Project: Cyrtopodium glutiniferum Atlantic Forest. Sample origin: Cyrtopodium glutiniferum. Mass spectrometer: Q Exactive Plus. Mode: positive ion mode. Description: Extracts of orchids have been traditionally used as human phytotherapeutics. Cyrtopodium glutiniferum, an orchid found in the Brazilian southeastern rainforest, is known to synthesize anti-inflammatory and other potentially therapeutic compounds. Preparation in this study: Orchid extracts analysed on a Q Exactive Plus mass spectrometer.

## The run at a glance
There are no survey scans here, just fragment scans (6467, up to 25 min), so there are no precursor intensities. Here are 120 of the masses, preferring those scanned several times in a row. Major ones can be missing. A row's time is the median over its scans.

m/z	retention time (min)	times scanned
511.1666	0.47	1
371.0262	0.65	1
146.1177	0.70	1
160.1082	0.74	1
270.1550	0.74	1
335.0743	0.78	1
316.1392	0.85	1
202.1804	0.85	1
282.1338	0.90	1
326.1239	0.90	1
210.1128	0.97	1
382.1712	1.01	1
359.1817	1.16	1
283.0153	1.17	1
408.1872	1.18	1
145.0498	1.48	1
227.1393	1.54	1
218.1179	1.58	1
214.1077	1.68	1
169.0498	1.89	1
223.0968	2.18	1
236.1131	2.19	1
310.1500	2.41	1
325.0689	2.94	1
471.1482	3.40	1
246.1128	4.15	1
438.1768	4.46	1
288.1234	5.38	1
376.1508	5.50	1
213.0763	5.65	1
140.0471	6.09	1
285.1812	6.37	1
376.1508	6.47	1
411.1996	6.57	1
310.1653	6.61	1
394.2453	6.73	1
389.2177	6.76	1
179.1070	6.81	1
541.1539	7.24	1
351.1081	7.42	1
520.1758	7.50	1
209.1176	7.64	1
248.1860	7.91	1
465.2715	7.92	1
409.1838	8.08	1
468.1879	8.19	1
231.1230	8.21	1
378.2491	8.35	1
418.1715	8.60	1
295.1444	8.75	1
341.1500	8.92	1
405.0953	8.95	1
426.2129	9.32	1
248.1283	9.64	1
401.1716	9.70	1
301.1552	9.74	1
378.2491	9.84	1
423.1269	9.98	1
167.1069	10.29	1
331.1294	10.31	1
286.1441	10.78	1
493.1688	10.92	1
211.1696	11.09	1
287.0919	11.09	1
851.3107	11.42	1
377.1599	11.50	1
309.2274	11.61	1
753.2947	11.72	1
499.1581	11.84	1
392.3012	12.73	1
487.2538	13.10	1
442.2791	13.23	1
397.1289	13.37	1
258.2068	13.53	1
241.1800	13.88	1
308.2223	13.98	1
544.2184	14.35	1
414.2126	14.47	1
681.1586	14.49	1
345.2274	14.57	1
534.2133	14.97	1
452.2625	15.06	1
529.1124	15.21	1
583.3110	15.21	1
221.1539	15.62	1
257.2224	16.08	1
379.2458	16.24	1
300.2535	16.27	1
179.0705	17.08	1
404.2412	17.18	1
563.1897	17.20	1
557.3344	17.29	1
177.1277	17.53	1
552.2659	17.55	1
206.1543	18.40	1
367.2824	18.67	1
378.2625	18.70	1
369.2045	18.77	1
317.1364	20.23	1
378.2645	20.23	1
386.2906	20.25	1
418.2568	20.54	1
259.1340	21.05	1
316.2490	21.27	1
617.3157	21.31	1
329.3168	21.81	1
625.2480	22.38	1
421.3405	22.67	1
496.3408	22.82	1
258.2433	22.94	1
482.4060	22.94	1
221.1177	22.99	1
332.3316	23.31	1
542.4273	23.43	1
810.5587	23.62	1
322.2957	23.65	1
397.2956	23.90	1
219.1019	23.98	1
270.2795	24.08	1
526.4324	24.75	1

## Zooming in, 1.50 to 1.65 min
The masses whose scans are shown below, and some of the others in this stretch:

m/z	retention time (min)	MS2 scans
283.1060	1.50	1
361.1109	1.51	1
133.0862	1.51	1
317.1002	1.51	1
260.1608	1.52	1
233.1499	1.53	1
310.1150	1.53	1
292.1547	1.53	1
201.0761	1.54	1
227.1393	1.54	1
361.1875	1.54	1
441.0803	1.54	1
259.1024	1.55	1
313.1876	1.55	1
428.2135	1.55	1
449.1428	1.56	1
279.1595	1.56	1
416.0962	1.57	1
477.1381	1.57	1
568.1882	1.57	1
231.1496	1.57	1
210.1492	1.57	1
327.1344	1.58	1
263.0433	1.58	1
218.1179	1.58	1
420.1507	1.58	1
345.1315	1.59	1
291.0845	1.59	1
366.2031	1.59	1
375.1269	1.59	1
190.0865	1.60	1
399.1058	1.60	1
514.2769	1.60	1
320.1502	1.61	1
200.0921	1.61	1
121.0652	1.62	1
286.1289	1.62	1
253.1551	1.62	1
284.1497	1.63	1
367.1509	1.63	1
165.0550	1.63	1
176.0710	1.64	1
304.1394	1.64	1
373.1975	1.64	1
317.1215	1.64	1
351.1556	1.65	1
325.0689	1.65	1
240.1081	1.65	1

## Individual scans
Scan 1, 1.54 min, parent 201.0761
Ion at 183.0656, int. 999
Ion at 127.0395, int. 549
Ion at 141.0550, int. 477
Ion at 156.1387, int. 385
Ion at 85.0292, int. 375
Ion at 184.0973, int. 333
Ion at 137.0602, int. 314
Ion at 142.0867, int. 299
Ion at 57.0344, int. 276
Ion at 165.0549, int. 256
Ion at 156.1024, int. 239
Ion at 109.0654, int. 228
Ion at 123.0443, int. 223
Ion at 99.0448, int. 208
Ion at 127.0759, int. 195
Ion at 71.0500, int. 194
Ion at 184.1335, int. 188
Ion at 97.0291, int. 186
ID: Mass differences fit H2O to 183.0656, 2 H2O to 165.0549, C2H4O2 to 141.0550, CH2O2 + H2O to 137.0602. Small ions: 141.0550 C7H9O3+, 127.0759 C7H11O2+, 127.0395 C6H7O3+, 123.0443 C7H7O2+, 109.0654 C7H9O+, 99.0448 C5H7O2+, 97.0291 C5H5O2+, 85.0292 C4H5O2+. No formula scored well. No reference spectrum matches.

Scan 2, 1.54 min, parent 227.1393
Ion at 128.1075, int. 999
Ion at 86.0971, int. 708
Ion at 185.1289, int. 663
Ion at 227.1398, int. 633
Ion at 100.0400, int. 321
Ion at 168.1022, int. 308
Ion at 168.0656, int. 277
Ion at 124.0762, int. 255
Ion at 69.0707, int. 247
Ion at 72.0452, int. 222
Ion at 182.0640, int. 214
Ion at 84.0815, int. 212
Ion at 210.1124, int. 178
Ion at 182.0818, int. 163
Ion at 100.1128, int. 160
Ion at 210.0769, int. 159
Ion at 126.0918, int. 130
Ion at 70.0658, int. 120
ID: Ion C11H19N2O3+, likely [M+H]+ of C11H18N2O3; structure open. Estimated probability 0.82.
Fragment ions: 227.1398: C11H19N2O3+ (precursor); 185.1289: C9H17N2O2+ (C2H2O lost); 182.0818: C9H12NO3+ (C2H7N lost); 168.1022: C9H14NO2+ (C2H5NO lost); 168.0656: C8H10NO3+ (C3H9N lost); 128.1075: C7H14NO+ (C4H5NO2 lost); 126.0918: C7H12NO+; 124.0762: C7H10NO+; 100.1128: C6H14N+; 100.0400: C4H6NO2+; 86.0971: C5H12N+; 84.0815: C5H10N+; 72.0452: C3H6NO+; 70.0658: C4H8N+; 69.0707: C5H9+

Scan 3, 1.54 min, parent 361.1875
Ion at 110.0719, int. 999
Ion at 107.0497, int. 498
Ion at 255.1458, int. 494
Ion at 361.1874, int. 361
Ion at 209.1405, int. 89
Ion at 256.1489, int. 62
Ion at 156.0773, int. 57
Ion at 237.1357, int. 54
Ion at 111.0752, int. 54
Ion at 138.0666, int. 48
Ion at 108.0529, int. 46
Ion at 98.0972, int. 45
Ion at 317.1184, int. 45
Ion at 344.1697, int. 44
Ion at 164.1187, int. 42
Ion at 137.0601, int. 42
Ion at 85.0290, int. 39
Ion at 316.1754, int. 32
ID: Ion C18H25N4O4+, likely [M+H]+ of C18H24N4O4; structure open. Estimated probability 0.96. Likely class: Carboxylic acids and derivatives.
Fragment ions: 361.1874: C18H25N4O4+ (precursor); 255.1458: C11H19N4O3+; 237.1357: C11H17N4O2+; 209.1405: C10H17N4O+; 164.1187: C9H14N3+; 156.0773: C6H10N3O2+; 138.0666: C6H8N3O+; 137.0601: C8H9O2+; 110.0719: C5H8N3+; 107.0497: C7H7O+; 98.0972: C6H12N+

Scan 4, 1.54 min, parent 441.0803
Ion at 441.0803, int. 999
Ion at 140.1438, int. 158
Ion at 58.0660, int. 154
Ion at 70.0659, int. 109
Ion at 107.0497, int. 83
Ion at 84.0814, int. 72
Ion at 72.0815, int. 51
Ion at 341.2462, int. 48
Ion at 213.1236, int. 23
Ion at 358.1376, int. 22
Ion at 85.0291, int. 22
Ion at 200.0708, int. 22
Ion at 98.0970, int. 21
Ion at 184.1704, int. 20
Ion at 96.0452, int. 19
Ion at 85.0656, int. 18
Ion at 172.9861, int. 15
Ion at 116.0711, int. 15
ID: Small ions: 140.1438 C9H18N+, 116.0711 C5H10NO2+, 107.0497 C7H7O+, 98.0970 C6H12N+, 96.0452 C5H6NO+, 85.0656 C5H9O+, 85.0291 C4H5O2+, 84.0814 C5H10N+, 72.0815 C4H10N+, 70.0659 C4H8N+. No formula scored well. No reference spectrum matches.

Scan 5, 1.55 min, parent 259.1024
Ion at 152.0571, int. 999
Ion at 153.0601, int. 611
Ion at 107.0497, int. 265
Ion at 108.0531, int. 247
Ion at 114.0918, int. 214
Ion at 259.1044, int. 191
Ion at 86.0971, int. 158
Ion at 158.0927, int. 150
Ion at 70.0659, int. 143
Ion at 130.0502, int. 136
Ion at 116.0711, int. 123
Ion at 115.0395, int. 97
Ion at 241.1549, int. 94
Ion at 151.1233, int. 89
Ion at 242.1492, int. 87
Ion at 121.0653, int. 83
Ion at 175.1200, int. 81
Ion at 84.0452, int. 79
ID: Small ions: 158.0927 C6H12N3O2+, 130.0502 C5H8NO3+, 116.0711 C5H10NO2+. No formula scored well. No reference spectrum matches.

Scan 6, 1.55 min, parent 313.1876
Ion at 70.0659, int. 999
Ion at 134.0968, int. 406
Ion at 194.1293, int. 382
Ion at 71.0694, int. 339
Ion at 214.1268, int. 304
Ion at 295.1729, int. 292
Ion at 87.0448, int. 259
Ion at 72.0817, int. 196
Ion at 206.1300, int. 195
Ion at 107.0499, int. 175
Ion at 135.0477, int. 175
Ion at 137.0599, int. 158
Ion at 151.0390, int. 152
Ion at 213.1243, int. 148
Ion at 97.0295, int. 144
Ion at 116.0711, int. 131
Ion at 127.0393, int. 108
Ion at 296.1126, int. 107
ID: Small ions: 134.0968 C9H12N+, 116.0711 C5H10NO2+, 107.0499 C7H7O+, 87.0448 C4H7O2+. Formula candidates: C14H25N4O4+, score 0.15. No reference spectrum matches.

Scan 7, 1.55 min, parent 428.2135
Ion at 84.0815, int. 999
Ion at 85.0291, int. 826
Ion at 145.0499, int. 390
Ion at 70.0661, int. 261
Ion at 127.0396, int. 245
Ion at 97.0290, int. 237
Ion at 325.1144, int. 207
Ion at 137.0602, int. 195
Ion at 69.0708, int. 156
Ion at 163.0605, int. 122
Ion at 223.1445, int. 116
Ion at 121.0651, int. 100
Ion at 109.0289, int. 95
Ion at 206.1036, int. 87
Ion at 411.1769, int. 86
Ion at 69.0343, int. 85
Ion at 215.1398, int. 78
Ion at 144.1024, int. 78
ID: The ion is C17H34NO11+. Estimated probability 0.99.
Fragment ions: 325.1144: C12H21O10+; 206.1036: C8H16NO5+; 163.0605: C6H11O5+; 145.0499: C6H9O4+; 137.0602: C8H9O2+; 127.0396: C6H7O3+; 121.0651: C8H9O+; 109.0289: C6H5O2+; 97.0290: C5H5O2+; 85.0291: C4H5O2+; 69.0708: C5H9+; 69.0343: C4H5O+

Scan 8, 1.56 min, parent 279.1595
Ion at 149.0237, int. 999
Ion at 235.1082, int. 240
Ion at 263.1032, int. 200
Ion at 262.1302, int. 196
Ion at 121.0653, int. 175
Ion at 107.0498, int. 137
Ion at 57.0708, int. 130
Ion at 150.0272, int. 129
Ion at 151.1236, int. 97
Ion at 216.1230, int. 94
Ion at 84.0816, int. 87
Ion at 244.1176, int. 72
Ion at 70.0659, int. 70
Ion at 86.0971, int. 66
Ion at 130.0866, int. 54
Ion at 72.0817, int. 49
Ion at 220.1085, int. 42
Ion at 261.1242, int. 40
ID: Ion C16H23O4+, likely [M+H]+ of C16H22O4; structure open. Estimated probability 0.90. Likely class: Benzene and substituted derivatives.
Chance of each structure for C16H22O4 [M+H]+: Octyl hydrogen phthalate, CCCCCCCCOC(=O)c1ccccc1C(=O)O 7%; Diisobutyl phthalate, CC(C)COC(=O)c1ccccc1C(=O)OCC(C)C 5%; Dibutyl phthalate, CCCCOC(=O)c1ccccc1C(=O)OCCCC 5%; none of these 83%
Fragment ions: 149.0237: C8H5O3+; 121.0653: C8H9O+; 107.0498: C7H7O+; 57.0708: C4H9+

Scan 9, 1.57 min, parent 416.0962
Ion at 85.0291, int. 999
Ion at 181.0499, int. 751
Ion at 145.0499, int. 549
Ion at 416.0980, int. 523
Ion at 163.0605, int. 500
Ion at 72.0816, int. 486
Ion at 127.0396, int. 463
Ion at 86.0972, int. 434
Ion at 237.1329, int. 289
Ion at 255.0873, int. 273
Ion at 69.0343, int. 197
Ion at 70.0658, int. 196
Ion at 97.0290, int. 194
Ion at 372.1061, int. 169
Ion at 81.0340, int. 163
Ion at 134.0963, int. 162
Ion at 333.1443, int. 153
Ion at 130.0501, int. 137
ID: Small ions: 145.0499 C6H9O4+, 130.0501 C5H8NO3+, 127.0396 C6H7O3+, 97.0290 C5H5O2+, 86.0972 C5H12N+, 85.0291 C4H5O2+, 81.0340 C5H5O+, 72.0816 C4H10N+, 70.0658 C4H8N+, 69.0343 C4H5O+. Formula candidates: C18H19NNaO9+, score 0.11; C13H23NO12P+, score 0.11. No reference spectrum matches.

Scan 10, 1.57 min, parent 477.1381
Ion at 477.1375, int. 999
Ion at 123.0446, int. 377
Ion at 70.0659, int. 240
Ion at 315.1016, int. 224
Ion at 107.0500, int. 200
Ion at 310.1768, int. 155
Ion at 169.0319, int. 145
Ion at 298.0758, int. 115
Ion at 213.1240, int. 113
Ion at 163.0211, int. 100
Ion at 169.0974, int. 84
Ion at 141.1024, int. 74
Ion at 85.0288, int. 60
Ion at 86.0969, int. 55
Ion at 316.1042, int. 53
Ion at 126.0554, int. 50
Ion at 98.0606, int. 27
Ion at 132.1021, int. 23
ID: Small ions: 132.1021 C6H14NO2+, 126.0554 C6H8NO2+, 123.0446 C7H7O2+, 107.0500 C7H7O+, 98.0606 C5H8NO+, 86.0969 C5H12N+, 85.0288 C4H5O2+, 70.0659 C4H8N+. No formula scored well. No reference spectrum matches.

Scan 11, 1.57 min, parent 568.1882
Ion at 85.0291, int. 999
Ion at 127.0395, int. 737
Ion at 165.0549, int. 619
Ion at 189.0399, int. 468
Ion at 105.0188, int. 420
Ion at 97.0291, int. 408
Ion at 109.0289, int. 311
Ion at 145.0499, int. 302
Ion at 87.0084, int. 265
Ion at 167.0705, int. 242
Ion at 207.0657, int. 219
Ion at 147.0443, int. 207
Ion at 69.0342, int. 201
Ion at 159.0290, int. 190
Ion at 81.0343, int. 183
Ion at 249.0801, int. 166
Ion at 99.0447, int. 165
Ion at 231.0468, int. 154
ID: Ion C22H34NO16+, likely [M+NH4]+ of C22H30O16; structure open. Estimated probability 0.99. Likely class: Organooxygen compounds.
Fragment ions: 249.0801: C16H11NO2+•; 207.0657: C11H11O4+; 189.0399: C7H9O6+; 167.0705: C9H11O3+; 165.0549: C9H9O3+; 159.0290: C6H7O5+; 147.0443: C9H7O2+; 145.0499: C6H9O4+; 127.0395: C6H7O3+; 109.0289: C6H5O2+; 105.0188: C3H5O4+; 99.0447: C5H7O2+; 97.0291: C5H5O2+; 87.0084: C3H3O3+; 85.0291: C4H5O2+; 81.0343: C5H5O+; 69.0342: C4H5O+

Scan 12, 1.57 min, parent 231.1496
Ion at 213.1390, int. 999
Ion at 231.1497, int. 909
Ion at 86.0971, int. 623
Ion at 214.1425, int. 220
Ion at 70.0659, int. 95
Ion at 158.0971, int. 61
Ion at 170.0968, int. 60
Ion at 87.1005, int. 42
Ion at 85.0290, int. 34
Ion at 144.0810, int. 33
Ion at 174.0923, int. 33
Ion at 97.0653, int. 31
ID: Ion C14H19N2O+, likely [M+H]+ of C14H18N2O; structure open. Estimated probability 0.96. Likely class: Indoles and derivatives.
Fragment ions: 231.1497: C14H19N2O+ (precursor); 213.1390: C14H17N2+ (H2O lost); 170.0968: C12H12N+ (C2H7NO lost); 158.0971: C11H12N+ (C3H7NO lost); 86.0971: C5H12N+; 70.0659: C4H8N+

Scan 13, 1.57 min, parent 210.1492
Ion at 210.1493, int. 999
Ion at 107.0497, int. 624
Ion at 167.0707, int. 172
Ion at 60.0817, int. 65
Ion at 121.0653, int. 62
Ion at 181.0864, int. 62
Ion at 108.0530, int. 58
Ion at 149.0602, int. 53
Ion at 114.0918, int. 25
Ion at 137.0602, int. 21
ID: The ion is C12H20NO2+. Estimated probability 1.00.
Fragment ions: 210.1493: C12H20NO2+ (precursor); 121.0653: C8H9O+ (C4H11NO lost); 107.0497: C7H7O+; 60.0817: C3H10N+

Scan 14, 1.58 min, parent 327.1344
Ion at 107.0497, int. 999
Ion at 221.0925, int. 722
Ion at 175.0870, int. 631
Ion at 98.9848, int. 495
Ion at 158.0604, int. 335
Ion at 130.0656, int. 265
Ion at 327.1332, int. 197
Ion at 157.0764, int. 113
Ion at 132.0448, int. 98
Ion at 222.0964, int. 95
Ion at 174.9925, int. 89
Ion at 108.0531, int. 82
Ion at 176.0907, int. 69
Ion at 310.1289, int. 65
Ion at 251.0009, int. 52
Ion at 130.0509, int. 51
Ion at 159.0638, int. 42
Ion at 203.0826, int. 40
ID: Ion C18H19N2O4+, likely [M+H]+ of C18H18N2O4; structure open. Estimated probability 0.96.
Fragment ions: 327.1332: C18H19N2O4+ (precursor); 221.0925: C11H13N2O3+; 175.0870: C10H11N2O+; 158.0604: C10H8NO+; 157.0764: C10H9N2+; 132.0448: C8H6NO+; 130.0656: C9H8N+; 130.0509: C5H8NO3+; 107.0497: C7H7O+

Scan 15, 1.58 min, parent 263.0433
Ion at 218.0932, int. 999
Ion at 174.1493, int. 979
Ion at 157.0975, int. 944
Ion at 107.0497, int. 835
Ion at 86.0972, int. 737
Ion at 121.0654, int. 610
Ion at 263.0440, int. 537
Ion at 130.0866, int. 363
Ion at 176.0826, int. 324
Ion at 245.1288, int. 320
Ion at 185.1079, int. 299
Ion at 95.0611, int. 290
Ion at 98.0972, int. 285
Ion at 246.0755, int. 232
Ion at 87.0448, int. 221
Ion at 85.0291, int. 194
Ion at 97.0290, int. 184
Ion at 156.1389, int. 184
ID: Small ions: 130.0866 C6H12NO2+, 107.0497 C7H7O+, 98.0972 C6H12N+, 97.0290 C5H5O2+, 95.0611 C5H7N2+, 87.0448 C4H7O2+, 85.0291 C4H5O2+. No formula scored well. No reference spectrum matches.

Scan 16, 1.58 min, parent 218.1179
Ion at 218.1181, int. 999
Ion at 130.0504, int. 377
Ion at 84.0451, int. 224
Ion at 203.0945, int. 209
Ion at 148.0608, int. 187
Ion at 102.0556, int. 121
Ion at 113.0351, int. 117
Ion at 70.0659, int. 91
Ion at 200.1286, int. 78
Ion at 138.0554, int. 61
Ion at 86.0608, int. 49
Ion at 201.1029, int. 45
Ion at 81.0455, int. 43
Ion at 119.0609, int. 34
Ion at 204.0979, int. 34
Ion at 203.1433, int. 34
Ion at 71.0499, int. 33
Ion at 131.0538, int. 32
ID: Ion formula probably C13H16NO2+.

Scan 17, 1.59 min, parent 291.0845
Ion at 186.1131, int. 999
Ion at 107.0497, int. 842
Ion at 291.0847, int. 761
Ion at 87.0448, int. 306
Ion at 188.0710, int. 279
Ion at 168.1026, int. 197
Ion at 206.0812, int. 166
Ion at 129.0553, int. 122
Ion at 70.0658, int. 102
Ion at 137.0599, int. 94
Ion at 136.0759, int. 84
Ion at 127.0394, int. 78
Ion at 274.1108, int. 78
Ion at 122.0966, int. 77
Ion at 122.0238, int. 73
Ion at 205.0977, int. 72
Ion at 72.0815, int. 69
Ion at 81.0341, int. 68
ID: Small ions: 129.0553 C6H9O3+, 127.0394 C6H7O3+, 122.0238 C6H4NO2+, 107.0497 C7H7O+, 87.0448 C4H7O2+, 81.0341 C5H5O+, 72.0815 C4H10N+, 70.0658 C4H8N+. No formula scored well. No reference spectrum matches.

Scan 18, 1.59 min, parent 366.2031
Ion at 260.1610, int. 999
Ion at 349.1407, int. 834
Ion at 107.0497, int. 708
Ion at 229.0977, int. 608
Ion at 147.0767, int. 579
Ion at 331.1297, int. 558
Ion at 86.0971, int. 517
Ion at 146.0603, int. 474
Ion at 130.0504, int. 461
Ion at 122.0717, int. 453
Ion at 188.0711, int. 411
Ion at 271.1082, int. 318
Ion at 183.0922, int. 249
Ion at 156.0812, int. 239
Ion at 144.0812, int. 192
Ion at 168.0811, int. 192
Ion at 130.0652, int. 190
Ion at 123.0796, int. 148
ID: Small ions: 156.0812 C11H10N+, 147.0767 C5H11N2O3+, 144.0812 C10H10N+, 130.0504 C5H8NO3+, 122.0717 C6H8N3+, 107.0497 C7H7O+, 86.0971 C5H12N+. No formula scored well. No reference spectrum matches.

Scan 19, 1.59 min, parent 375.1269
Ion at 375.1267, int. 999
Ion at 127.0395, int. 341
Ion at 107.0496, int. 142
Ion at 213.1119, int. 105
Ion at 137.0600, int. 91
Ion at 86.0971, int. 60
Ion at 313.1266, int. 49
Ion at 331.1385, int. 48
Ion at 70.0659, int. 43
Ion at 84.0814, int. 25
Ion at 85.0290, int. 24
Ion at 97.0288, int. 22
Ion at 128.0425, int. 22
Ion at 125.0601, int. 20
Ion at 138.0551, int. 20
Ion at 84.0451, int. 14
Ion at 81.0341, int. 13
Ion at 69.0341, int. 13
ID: Mass differences fit CO2 to 331.1385. Small ions: 127.0395 C6H7O3+, 125.0601 C7H9O2+, 107.0496 C7H7O+, 97.0288 C5H5O2+, 86.0971 C5H12N+, 85.0290 C4H5O2+, 84.0814 C5H10N+, 70.0659 C4H8N+. No formula scored well. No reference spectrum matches.

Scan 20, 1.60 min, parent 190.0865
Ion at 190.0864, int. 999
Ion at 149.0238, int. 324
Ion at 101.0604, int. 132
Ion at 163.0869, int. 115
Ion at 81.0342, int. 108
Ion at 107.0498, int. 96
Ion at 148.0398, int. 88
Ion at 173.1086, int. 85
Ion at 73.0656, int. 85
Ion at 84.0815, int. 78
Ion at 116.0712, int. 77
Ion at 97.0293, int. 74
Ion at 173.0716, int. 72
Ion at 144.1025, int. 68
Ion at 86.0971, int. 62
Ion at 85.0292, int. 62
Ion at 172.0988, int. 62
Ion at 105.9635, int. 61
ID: Ion formula probably C11H12NO2+. This ion alone may not settle the call.

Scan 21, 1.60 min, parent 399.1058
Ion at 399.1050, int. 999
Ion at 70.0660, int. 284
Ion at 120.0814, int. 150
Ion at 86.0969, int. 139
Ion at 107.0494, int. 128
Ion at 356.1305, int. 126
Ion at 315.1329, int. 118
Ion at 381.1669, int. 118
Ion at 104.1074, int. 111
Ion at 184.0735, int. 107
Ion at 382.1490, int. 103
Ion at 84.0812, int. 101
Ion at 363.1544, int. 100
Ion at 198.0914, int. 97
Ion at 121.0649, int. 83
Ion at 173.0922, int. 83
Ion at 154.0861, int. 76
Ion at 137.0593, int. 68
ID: Small ions: 121.0649 C8H9O+, 120.0814 C8H10N+, 107.0494 C7H7O+, 104.1074 C5H14NO+, 86.0969 C5H12N+, 84.0812 C5H10N+. No formula scored well. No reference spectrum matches.

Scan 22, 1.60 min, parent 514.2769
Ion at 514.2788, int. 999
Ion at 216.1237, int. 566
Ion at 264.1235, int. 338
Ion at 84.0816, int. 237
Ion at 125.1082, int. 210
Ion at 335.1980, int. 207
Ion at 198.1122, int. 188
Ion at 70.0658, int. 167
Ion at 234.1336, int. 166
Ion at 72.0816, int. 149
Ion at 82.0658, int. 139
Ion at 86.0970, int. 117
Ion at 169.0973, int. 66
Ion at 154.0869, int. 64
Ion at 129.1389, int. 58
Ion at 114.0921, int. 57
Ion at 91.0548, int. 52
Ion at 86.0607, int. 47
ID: Small ions: 154.0869 C8H12NO2+, 129.1389 C7H17N2+, 125.1082 C7H13N2+, 114.0921 C6H12NO+, 91.0548 C7H7+, 86.0970 C5H12N+, 86.0607 C4H8NO+, 84.0816 C5H10N+, 82.0658 C5H8N+, 72.0816 C4H10N+, 70.0658 C4H8N+. No formula scored well. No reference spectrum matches.

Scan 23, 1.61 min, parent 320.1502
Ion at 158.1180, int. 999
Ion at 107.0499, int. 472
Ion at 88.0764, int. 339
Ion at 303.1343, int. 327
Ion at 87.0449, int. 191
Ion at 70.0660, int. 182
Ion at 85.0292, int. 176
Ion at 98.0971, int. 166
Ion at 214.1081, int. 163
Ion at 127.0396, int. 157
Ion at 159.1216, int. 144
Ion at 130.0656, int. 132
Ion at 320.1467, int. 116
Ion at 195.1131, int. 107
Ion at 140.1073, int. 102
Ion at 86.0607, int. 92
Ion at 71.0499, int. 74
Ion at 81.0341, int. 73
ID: Small ions: 158.1180 C8H16NO2+, 140.1073 C8H14NO+, 130.0656 C9H8N+, 127.0396 C6H7O3+, 107.0499 C7H7O+, 98.0971 C6H12N+, 88.0764 C4H10NO+, 87.0449 C4H7O2+, 86.0607 C4H8NO+, 85.0292 C4H5O2+, 81.0341 C5H5O+, 71.0499 C4H7O+. Formula candidates: C17H22NO5+, score 0.48. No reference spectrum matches.

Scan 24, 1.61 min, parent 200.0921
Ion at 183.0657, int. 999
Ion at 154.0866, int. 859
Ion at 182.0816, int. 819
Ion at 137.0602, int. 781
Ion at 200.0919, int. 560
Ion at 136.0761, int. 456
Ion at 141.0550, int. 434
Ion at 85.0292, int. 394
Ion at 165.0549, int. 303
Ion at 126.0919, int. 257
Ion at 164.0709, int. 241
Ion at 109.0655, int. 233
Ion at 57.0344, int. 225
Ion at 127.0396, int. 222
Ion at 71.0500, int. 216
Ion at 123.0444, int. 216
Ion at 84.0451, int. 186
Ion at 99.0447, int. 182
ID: Ion C9H14NO4+, likely [M+H]+ of C9H13NO4; structure open. Estimated probability 0.84.
Fragment ions: 200.0919: C9H14NO4+ (precursor); 183.0657: C9H11O4+ (NH3 lost); 182.0816: C9H12NO3+ (H2O lost); 165.0549: C9H9O3+ (H2O + NH3 lost); 164.0709: C9H10NO2+ (2 H2O lost); 154.0866: C8H12NO2+ (CH2O2 lost); 141.0550: C7H9O3+ (C2H5NO lost); 137.0602: C8H9O2+ (CH5NO2 lost); 136.0761: C8H10NO+ (CH2O2 + H2O lost); 127.0396: C6H7O3+ (C3H7NO lost); 126.0919: C7H12NO+ (C2H2O3 lost); 123.0444: C7H7O2+ (C2H7NO2 lost); 109.0655: C7H9O+ (C2H5NO3 lost); 99.0447: C5H7O2+; 85.0292: C4H5O2+; 84.0451: C4H6NO+; 71.0500: C4H7O+; 57.0344: C3H5O+

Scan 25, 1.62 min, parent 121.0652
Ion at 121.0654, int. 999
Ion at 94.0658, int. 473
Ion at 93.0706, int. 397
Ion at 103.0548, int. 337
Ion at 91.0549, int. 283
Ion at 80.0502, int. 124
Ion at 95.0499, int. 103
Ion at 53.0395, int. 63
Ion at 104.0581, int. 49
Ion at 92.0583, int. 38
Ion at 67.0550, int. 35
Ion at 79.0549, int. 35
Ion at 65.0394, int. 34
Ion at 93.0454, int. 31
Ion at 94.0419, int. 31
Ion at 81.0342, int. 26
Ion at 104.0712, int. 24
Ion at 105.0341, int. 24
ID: The ion is C8H9O+. Estimated probability 1.00.
Fragment ions: 121.0654: C8H9O+ (precursor); 105.0341: C7H5O+ (CH4 lost); 103.0548: C8H7+ (H2O lost); 95.0499: C6H7O+ (C2H2 lost); 93.0706: C7H9+ (CO lost); 91.0549: C7H7+ (CH2O lost); 81.0342: C5H5O+ (C3H4 lost); 79.0549: C6H7+ (C2H2O lost); 67.0550: C5H7+ (C3H2O lost); 65.0394: C5H5+ (C3H4O lost); 53.0395: C4H5+ (C4H4O lost)

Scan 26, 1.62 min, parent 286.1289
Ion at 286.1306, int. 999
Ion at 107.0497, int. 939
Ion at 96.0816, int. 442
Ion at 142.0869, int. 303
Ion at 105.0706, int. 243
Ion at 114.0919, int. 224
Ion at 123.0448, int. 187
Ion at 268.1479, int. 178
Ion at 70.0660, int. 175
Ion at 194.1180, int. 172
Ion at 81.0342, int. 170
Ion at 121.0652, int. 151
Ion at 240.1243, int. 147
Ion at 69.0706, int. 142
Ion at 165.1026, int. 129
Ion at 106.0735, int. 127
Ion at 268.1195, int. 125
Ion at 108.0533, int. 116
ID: Ion C13H20NO6+, likely [M+H]+ of C13H19NO6; structure open. Estimated probability 0.72.
Chance of each structure for C13H19NO6 [M+H]+: O=CC(NCc1ccccc1O)C(O)C(O)C(O)CO 20%; O=C(O)C(NCC(O)C(O)C(O)CO)c1ccccc1 8%; none of these 72%
Fragment ions: 286.1306: C13H20NO6+ (precursor); 268.1195: C13H18NO5+ (H2O lost); 240.1243: C12H18NO4+ (CH2O2 lost); 194.1180: C11H16NO2+ (C2H4O4 lost); 142.0869: C7H12NO2+; 123.0448: C7H7O2+; 121.0652: C8H9O+; 114.0919: C6H12NO+; 107.0497: C7H7O+; 105.0706: C8H9+; 96.0816: C6H10N+; 81.0342: C5H5O+; 70.0660: C4H8N+; 69.0706: C5H9+

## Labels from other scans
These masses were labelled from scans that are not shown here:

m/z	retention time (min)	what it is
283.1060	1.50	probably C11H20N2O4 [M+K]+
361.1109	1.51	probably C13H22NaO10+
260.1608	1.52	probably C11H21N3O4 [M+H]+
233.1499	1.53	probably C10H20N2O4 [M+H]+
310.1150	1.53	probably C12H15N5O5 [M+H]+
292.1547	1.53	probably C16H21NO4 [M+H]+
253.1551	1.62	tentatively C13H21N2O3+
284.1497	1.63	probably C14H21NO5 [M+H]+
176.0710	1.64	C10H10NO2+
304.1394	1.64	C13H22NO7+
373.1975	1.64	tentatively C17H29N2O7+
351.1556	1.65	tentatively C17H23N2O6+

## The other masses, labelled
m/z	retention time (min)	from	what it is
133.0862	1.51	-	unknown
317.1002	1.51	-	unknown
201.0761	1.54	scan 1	unknown
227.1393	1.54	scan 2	probably C11H18N2O3 [M+H]+
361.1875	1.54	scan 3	probably C18H24N4O4 [M+H]+
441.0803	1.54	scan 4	unknown
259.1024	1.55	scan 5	unknown
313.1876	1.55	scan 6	unknown
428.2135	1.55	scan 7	C17H34NO11+
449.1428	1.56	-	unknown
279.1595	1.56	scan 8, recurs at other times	probably C16H22O4 [M+H]+ (perhaps background, or a peak's tail)
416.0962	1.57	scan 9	unknown
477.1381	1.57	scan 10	unknown
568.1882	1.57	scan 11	probably C22H30O16 [M+NH4]+
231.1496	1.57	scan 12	probably C14H18N2O [M+H]+
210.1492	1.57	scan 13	C12H20NO2+
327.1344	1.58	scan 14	probably C18H18N2O4 [M+H]+
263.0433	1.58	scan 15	unknown
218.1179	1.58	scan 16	tentatively C13H16NO2+
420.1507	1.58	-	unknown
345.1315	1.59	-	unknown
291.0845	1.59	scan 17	unknown
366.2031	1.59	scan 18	unknown
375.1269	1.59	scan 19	unknown
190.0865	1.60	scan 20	tentatively C11H12NO2+
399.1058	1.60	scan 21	unknown
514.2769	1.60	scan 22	unknown
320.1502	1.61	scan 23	unknown
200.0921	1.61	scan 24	probably C9H13NO4 [M+H]+
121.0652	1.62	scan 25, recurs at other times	C8H9O+ (perhaps background, or a peak's tail)
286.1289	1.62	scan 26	probably C13H19NO6 [M+H]+
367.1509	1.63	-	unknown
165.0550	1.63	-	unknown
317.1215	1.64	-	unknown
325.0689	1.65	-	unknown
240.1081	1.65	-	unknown